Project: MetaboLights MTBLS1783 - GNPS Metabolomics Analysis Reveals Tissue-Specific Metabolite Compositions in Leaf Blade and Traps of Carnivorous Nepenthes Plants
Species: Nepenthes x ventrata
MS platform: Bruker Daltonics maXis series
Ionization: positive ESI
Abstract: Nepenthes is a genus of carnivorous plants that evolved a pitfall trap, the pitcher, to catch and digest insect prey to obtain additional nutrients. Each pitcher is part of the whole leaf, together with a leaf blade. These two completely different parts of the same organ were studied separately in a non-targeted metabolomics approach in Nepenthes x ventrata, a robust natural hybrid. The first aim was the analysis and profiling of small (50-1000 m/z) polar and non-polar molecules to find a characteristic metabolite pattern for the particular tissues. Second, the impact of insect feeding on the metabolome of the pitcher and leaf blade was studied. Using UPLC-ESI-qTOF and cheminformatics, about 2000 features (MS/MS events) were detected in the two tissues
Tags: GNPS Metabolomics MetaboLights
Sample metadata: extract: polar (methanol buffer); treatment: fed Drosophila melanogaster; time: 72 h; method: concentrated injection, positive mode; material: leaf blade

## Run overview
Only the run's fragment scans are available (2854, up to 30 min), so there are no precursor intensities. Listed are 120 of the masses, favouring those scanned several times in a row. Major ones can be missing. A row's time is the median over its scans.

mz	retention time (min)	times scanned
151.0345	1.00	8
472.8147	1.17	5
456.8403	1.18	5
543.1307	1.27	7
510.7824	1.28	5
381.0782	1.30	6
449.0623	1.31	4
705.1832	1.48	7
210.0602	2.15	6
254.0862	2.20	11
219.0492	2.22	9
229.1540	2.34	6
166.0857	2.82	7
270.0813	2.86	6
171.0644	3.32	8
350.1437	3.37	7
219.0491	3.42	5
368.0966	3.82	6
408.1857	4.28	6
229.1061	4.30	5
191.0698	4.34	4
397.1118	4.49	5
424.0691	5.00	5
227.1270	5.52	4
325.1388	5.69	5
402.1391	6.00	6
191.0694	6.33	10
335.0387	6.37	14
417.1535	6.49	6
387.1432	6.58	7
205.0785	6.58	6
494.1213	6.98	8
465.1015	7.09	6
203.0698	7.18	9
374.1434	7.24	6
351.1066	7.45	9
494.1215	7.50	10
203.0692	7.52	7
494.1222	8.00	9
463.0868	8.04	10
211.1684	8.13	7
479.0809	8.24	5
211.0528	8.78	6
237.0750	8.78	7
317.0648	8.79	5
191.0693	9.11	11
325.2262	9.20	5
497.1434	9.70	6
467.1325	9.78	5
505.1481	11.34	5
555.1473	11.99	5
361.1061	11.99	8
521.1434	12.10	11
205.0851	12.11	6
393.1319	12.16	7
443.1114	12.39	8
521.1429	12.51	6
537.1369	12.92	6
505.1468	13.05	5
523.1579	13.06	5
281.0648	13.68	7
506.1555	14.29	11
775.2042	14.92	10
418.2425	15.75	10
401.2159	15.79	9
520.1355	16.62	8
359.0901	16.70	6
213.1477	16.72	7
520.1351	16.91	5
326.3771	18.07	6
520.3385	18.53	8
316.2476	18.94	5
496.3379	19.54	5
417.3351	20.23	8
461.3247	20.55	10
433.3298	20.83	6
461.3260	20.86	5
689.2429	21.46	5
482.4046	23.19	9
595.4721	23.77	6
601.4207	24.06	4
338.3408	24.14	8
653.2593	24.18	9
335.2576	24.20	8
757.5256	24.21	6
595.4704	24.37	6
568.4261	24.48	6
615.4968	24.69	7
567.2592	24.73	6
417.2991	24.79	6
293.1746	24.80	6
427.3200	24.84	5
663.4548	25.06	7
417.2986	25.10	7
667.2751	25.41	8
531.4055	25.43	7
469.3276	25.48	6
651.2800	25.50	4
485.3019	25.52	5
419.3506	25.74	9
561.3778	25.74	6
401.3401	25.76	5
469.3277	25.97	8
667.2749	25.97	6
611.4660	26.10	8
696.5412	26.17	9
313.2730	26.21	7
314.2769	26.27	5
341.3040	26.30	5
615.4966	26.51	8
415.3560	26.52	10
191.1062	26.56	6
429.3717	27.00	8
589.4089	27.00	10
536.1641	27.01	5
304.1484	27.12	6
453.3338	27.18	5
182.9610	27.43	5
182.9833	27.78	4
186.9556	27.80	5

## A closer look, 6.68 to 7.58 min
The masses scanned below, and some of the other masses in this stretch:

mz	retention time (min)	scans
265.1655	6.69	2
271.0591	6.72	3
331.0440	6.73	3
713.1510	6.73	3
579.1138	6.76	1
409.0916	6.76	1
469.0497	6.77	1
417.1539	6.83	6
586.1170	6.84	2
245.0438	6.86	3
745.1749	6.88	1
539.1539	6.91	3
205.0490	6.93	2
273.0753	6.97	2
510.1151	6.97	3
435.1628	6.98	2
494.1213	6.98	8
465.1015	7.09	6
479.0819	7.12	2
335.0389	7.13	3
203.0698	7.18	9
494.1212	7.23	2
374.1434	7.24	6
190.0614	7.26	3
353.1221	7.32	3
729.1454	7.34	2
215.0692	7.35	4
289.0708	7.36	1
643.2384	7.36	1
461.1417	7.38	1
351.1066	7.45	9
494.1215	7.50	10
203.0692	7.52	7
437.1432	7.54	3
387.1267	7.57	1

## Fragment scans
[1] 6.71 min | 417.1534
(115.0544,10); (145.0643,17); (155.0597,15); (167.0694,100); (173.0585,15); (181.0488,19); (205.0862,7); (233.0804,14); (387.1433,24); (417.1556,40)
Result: Composition C22H25O8+; not identified further.
Possible structures for C22H26O9 [M+H-H2O]+ (probability): Ciwujiatone, COc1cc(C(=O)C2COC(c3cc(OC)c(O)c(OC)c3)C2CO)cc(OC)c1O: 0.34; something else: 0.66
Fragment ions: 115.0544 C9H7+; 145.0643 C10H9O+; 167.0694 C9H11O3+; 173.0585 C11H9O2+; 181.0488 C9H9O4+; 205.0862 C12H13O3+; 233.0804 C13H13O4+; 387.1433 C21H23O7+ loss of CH2O; 417.1556 precursor

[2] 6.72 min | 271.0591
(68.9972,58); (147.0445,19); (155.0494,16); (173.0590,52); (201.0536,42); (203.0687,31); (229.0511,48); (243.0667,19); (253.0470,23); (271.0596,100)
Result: Composition C15H11O5+; not identified further.
Fragment ions: 68.9972 C3HO2+; 147.0445 C9H7O2+; 155.0494 C11H7O+; 173.0590 C11H9O2+ loss of C4H2O3; 201.0536 C12H9O3+ loss of C3H2O2; 271.0596 precursor

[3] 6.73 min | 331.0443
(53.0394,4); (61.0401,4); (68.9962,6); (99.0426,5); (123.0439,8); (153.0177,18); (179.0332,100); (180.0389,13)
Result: C16H11O8+; most likely C16H10O8 as [M+H]+. No structure assigned.
Fragment ions: 53.0394 C4H5+; 68.9962 C3HO2+; 153.0177 C7H5O4+; 179.0332 C9H7O4+

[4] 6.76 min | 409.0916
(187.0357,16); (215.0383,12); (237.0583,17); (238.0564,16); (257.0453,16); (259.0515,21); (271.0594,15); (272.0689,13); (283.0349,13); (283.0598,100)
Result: Formula: undetermined. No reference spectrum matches.

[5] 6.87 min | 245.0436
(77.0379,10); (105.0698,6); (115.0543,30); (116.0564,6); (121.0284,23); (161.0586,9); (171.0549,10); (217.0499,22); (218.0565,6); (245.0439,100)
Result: Composition C13H9O5+; not identified further. May be an in-source fragment.
Fragment ions: 77.0379 C6H5+; 115.0543 C9H7+; 121.0284 C7H5O2+; 161.0586 C10H9O2+ loss of C3O3; 217.0499 C12H9O4+ loss of CO; 245.0439 precursor

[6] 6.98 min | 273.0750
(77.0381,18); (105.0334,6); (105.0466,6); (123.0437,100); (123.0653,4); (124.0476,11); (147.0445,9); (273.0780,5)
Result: Composition C15H13O5+; not identified further.
Fragment ions: 77.0381 C6H5+; 105.0334 C7H5O+; 123.0437 C7H7O2+; 147.0445 C9H7O2+; 273.0780 precursor

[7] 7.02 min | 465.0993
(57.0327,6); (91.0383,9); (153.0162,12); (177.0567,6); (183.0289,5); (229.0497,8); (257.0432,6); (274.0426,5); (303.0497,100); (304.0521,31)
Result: Composition C21H21O12+; not identified further. Class: Flavonoids.
Fragment ions: 57.0327 C3H5O+; 91.0383 C3H7O3+; 183.0289 C8H7O5+; 229.0497 C13H9O4+; 257.0432 C14H9O5+; 303.0497 C15H11O7+

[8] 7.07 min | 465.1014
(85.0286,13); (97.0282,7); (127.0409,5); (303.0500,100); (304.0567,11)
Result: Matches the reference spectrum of Hyperoside. Formula C21H20O12, ion [M+H]+, structure O=c1c(OC2OC(CO)C(O)C(O)C2O)c(-c2ccc(O)c(O)c2)oc2cc(O)cc(O)c12. The isomer Isoquercitroside (O=c1c(OC2OC(C(O)CO)C(O)C2O)c(-c2ccc(O)c(O)c2)oc2cc(O)cc(O)c12) fits about as well.
Fragment ions: 85.0286 C4H5O2+; 97.0282 C5H5O2+; 303.0500 C15H11O7+; 304.0567 C15H12O7+•

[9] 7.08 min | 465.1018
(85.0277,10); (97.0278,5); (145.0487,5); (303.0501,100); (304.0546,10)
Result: C21H20O12, seen as [M+H]+. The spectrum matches Hyperoside, O=c1c(OC2OC(CO)C(O)C(O)C2O)c(-c2ccc(O)c(O)c2)oc2cc(O)cc(O)c12 (MSI level 2). Ambiguous: Isoquercitroside (O=c1c(OC2OC(C(O)CO)C(O)C2O)c(-c2ccc(O)c(O)c2)oc2cc(O)cc(O)c12) fits too.
Fragment ions: 85.0277 C4H5O2+; 97.0278 C5H5O2+; 303.0501 C15H11O7+

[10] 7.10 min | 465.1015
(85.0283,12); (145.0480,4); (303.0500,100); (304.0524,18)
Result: C21H20O12, seen as [M+H]+. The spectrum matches Hyperoside, O=c1c(OC2OC(CO)C(O)C(O)C2O)c(-c2ccc(O)c(O)c2)oc2cc(O)cc(O)c12 (MSI level 2). Ambiguous: Isoquercitroside (O=c1c(OC2OC(C(O)CO)C(O)C2O)c(-c2ccc(O)c(O)c2)oc2cc(O)cc(O)c12) fits too.
Fragment ions: 85.0283 C4H5O2+; 303.0500 C15H11O7+

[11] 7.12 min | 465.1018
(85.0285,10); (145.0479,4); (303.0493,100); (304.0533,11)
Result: C21H20O12, seen as [M+H]+. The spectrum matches Hyperoside, O=c1c(OC2OC(CO)C(O)C(O)C2O)c(-c2ccc(O)c(O)c2)oc2cc(O)cc(O)c12 (MSI level 2). The isomer Isoquercitroside (O=c1c(OC2OC(C(O)CO)C(O)C2O)c(-c2ccc(O)c(O)c2)oc2cc(O)cc(O)c12) fits about as well.
Fragment ions: 85.0285 C4H5O2+; 303.0493 C15H11O7+

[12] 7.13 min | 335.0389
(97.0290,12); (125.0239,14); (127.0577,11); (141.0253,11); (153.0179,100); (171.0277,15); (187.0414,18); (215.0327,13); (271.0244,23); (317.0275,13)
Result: Composition C15H11O9+; not identified further.
Fragment ions: 97.0290 C5H5O2+; 125.0239 C6H5O3+; 153.0179 C7H5O4+; 171.0277 C7H7O5+; 215.0327 C12H7O4+; 317.0275 C15H9O8+ loss of H2O

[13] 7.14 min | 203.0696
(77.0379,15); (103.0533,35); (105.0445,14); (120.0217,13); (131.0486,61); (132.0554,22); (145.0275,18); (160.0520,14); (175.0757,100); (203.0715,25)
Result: Composition C12H11O3+; not identified further.
Fragment ions: 77.0379 C6H5+; 103.0533 C8H7+; 131.0486 C9H7O+ loss of C3H4O2; 145.0275 C9H5O2+ loss of C3H6O; 160.0520 C10H8O2+•; 175.0757 C11H11O2+ loss of CO; 203.0715 precursor

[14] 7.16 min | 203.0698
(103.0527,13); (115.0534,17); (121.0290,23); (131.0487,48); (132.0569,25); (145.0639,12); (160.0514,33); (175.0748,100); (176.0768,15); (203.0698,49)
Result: Composition C12H11O3+; not identified further.
Fragment ions: 115.0534 C9H7+ loss of C3H4O3; 121.0290 C7H5O2+ loss of C5H6O; 131.0487 C9H7O+ loss of C3H4O2; 132.0569 C9H8O+•; 145.0639 C10H9O+ loss of C2H2O2; 160.0514 C10H8O2+•; 175.0748 C11H11O2+ loss of CO; 203.0698 precursor

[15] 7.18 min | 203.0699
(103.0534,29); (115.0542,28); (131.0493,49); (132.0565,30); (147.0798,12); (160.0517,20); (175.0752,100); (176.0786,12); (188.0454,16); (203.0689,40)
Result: Composition C12H11O3+; not identified further.
Fragment ions: 103.0534 C8H7+; 115.0542 C9H7+ loss of C3H4O3; 131.0493 C9H7O+ loss of C3H4O2; 132.0565 C9H8O+•; 147.0798 C10H11O+ loss of C2O2; 160.0517 C10H8O2+•; 175.0752 C11H11O2+ loss of CO; 188.0454 C11H8O3+•; 203.0689 precursor

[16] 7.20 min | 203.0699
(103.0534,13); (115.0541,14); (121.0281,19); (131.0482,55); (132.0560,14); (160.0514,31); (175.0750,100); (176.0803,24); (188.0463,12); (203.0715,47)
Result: Composition C12H11O3+; not identified further.
Fragment ions: 103.0534 C8H7+; 115.0541 C9H7+ loss of C3H4O3; 121.0281 C7H5O2+ loss of C5H6O; 131.0482 C9H7O+ loss of C3H4O2; 132.0560 C9H8O+•; 160.0514 C10H8O2+•; 175.0750 C11H11O2+ loss of CO; 188.0463 C11H8O3+•; 203.0715 precursor

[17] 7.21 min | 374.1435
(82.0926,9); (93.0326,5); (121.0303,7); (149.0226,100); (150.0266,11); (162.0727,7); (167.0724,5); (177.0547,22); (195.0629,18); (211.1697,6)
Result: C16H24NO9+; most likely C16H20O9 as [M+NH4]+. No structure assigned.
Possible structures for C16H20O9 [M+NH4]+ (probability): CCOC(=O)c1ccccc1C(=O)OC1OC(CO)C(O)C(O)C1O (in silico): 0.17; something else: 0.83
Fragment ions: 93.0326 C6H5O+; 149.0226 C8H5O3+; 177.0547 C10H9O3+; 211.1697 C13H23O2+

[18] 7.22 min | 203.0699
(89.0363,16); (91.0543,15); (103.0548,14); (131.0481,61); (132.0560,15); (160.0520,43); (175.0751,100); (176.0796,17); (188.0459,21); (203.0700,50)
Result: Composition C12H11O3+; not identified further.
Fragment ions: 91.0543 C7H7+; 103.0548 C8H7+; 131.0481 C9H7O+ loss of C3H4O2; 132.0560 C9H8O+•; 160.0520 C10H8O2+•; 175.0751 C11H11O2+ loss of CO; 188.0459 C11H8O3+•; 203.0700 precursor

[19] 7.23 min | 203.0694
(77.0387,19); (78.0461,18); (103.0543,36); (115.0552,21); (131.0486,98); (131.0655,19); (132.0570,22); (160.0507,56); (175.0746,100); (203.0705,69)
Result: Composition C12H11O3+; not identified further.
Fragment ions: 77.0387 C6H5+; 78.0461 C6H6+•; 103.0543 C8H7+; 131.0486 C9H7O+ loss of C3H4O2; 132.0570 C9H8O+•; 160.0507 C10H8O2+•; 175.0746 C11H11O2+ loss of CO; 203.0705 precursor

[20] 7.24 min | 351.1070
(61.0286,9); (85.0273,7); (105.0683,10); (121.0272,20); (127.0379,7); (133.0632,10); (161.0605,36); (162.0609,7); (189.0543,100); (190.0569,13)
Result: Tentative composition C17H19O8+. This scan alone may not settle the call.
Fragment ions: 61.0286 C2H5O2+; 85.0273 C4H5O2+; 121.0272 C7H5O2+; 127.0379 C6H7O3+; 189.0543 C11H9O3+

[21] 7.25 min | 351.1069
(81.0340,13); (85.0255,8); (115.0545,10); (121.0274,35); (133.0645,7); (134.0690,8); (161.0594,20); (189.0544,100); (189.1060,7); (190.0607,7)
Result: C17H19O8+; most likely C17H18O8 as [M+H]+. No structure assigned.
Fragment ions: 81.0340 C5H5O+; 115.0545 C9H7+; 121.0274 C7H5O2+; 133.0645 C9H9O+; 161.0594 C10H9O2+; 189.0544 C11H9O3+

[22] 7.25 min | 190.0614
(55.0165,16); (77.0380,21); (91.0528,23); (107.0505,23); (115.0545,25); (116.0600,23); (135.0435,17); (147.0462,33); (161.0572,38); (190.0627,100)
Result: By mass alone: 115.0545 C9H7+, 77.0380 C6H5+. Formula: undetermined. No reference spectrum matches.

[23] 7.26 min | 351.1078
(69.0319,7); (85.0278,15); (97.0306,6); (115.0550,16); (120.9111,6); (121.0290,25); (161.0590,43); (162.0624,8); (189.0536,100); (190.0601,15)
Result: C17H19O8+; most likely C17H18O8 as [M+H]+. No structure assigned.
Fragment ions: 85.0278 C4H5O2+; 115.0550 C9H7+; 121.0290 C7H5O2+; 161.0590 C10H9O2+; 189.0536 C11H9O3+

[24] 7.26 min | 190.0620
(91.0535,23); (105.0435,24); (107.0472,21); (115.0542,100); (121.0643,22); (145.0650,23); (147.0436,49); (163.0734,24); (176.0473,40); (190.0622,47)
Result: Candidate ion formulas, none certain: C7H13NO3P+, score 0.69. Top candidate: [M+H]+ of C7H12NO3P. Assuming C7H13NO3P+: fragment formulas: 176.0473 C6H11NO3P+, 91.0535 C7H7+. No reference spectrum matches.

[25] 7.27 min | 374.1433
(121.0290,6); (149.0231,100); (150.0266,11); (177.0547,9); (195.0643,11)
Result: C16H24NO9+; most likely C16H20O9 as [M+NH4]+. No structure assigned.
Possible structures for C16H20O9 [M+NH4]+ (probability): CCOC(=O)c1ccccc1C(=O)OC1OC(CO)C(O)C(O)C1O (in silico): 0.17; something else: 0.83
Fragment ions: 121.0290 C7H5O2+; 149.0231 C8H5O3+; 177.0547 C10H9O3+; 195.0643 C10H11O4+

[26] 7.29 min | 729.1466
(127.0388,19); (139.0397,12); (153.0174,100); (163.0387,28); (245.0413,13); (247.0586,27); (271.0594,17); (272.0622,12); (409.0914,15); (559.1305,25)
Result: C37H29O16+; most likely C37H28O16 as [M+H]+. No structure assigned.
Fragment ions: 127.0388 C6H7O3+; 139.0397 C7H7O3+; 153.0174 C7H5O4+; 163.0387 C9H7O3+; 247.0586 C13H11O5+; 271.0594 C15H11O5+; 409.0914 C22H17O8+

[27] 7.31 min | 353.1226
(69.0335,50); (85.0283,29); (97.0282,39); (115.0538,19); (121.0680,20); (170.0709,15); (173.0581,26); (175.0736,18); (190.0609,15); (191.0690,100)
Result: Composition C17H21O8+; not identified further.
Fragment ions: 69.0335 C4H5O+; 85.0283 C4H5O2+; 97.0282 C5H5O2+; 115.0538 C9H7+; 190.0609 C11H10O3+•; 191.0690 C11H11O3+

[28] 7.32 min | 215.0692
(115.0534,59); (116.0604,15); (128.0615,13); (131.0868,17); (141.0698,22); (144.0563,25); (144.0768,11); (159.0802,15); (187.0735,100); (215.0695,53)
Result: C13H11O3+; most likely C13H10O3 as [M+H]+. No structure assigned.

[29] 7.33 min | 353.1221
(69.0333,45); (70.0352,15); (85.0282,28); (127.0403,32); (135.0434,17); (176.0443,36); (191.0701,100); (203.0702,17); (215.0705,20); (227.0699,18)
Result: C17H21O8+; most likely C17H20O8 as [M+H]+. No structure assigned.
Fragment ions: 69.0333 C4H5O+; 85.0282 C4H5O2+; 135.0434 C8H7O2+; 191.0701 C11H11O3+; 203.0702 C12H11O3+; 215.0705 C13H11O3+; 227.0699 C14H11O3+

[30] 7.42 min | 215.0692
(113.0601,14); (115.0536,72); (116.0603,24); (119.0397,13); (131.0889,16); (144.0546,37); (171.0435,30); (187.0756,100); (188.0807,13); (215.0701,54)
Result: Composition C13H11O3+; not identified further.
Fragment ions: 115.0536 C9H7+; 171.0435 C11H7O2+ loss of C2H4O; 187.0756 C12H11O2+ loss of CO; 215.0701 precursor

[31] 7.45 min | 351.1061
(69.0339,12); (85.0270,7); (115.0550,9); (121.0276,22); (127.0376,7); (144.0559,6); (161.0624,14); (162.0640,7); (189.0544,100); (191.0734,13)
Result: Tentative composition C17H19O8+. This scan alone may not settle the call.
Fragment ions: 69.0339 C4H5O+; 121.0276 C7H5O2+; 189.0544 C11H9O3+

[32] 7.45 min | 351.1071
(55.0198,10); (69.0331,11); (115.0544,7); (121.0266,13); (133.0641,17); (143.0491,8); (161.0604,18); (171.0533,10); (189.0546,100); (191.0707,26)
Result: Tentative composition C17H19O8+. This scan alone may not settle the call.
Fragment ions: 69.0331 C4H5O+; 115.0544 C9H7+; 133.0641 C9H9O+; 143.0491 C10H7O+; 189.0546 C11H9O3+; 191.0707 C11H11O3+

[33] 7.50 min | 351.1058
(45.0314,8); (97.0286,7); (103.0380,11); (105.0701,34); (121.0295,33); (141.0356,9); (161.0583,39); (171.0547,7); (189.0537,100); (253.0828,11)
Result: C17H19O8+; most likely C17H18O8 as [M+H]+. No structure assigned. This scan alone may not settle the call.
Fragment ions: 97.0286 C5H5O2+; 103.0380 C4H7O3+; 105.0701 C8H9+; 189.0537 C11H9O3+

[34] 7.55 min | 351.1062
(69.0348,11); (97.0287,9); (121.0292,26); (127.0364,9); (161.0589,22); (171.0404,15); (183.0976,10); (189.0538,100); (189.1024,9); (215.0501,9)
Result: C17H19O8+; most likely C17H18O8 as [M+H]+. No structure assigned. This scan alone may not settle the call.
Fragment ions: 97.0287 C5H5O2+; 161.0589 C10H9O2+; 189.0538 C11H9O3+

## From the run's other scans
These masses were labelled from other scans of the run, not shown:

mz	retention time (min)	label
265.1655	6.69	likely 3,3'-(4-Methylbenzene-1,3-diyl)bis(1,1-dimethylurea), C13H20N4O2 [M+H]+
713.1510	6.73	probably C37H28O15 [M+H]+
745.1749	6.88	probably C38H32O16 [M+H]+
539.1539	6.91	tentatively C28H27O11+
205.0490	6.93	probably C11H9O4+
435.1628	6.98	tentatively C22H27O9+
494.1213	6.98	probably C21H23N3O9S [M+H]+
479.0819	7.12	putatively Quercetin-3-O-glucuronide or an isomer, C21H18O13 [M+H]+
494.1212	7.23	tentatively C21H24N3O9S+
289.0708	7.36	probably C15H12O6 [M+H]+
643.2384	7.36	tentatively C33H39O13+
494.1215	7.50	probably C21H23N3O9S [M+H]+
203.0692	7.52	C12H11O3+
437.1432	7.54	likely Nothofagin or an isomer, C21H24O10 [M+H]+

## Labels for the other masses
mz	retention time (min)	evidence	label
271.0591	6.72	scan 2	C15H11O5+
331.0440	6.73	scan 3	probably C16H10O8 [M+H]+
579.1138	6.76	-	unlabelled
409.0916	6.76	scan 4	unlabelled
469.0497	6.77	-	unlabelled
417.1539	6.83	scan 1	C22H25O8+
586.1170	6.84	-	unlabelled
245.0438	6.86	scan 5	C13H9O5+
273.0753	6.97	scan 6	C15H13O5+
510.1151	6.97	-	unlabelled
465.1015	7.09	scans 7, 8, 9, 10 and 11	putatively Hyperoside or an isomer, C21H20O12 [M+H]+
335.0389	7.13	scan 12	C15H11O9+
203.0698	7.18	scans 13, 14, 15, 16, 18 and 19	C12H11O3+
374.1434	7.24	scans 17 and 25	probably C16H20O9 [M+NH4]+
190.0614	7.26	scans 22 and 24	unlabelled
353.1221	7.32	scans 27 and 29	probably C17H20O8 [M+H]+
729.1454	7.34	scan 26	probably C37H28O16 [M+H]+
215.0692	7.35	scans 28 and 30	probably C13H10O3 [M+H]+
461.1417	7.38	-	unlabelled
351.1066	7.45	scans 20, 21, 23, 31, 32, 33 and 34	probably C17H18O8 [M+H]+
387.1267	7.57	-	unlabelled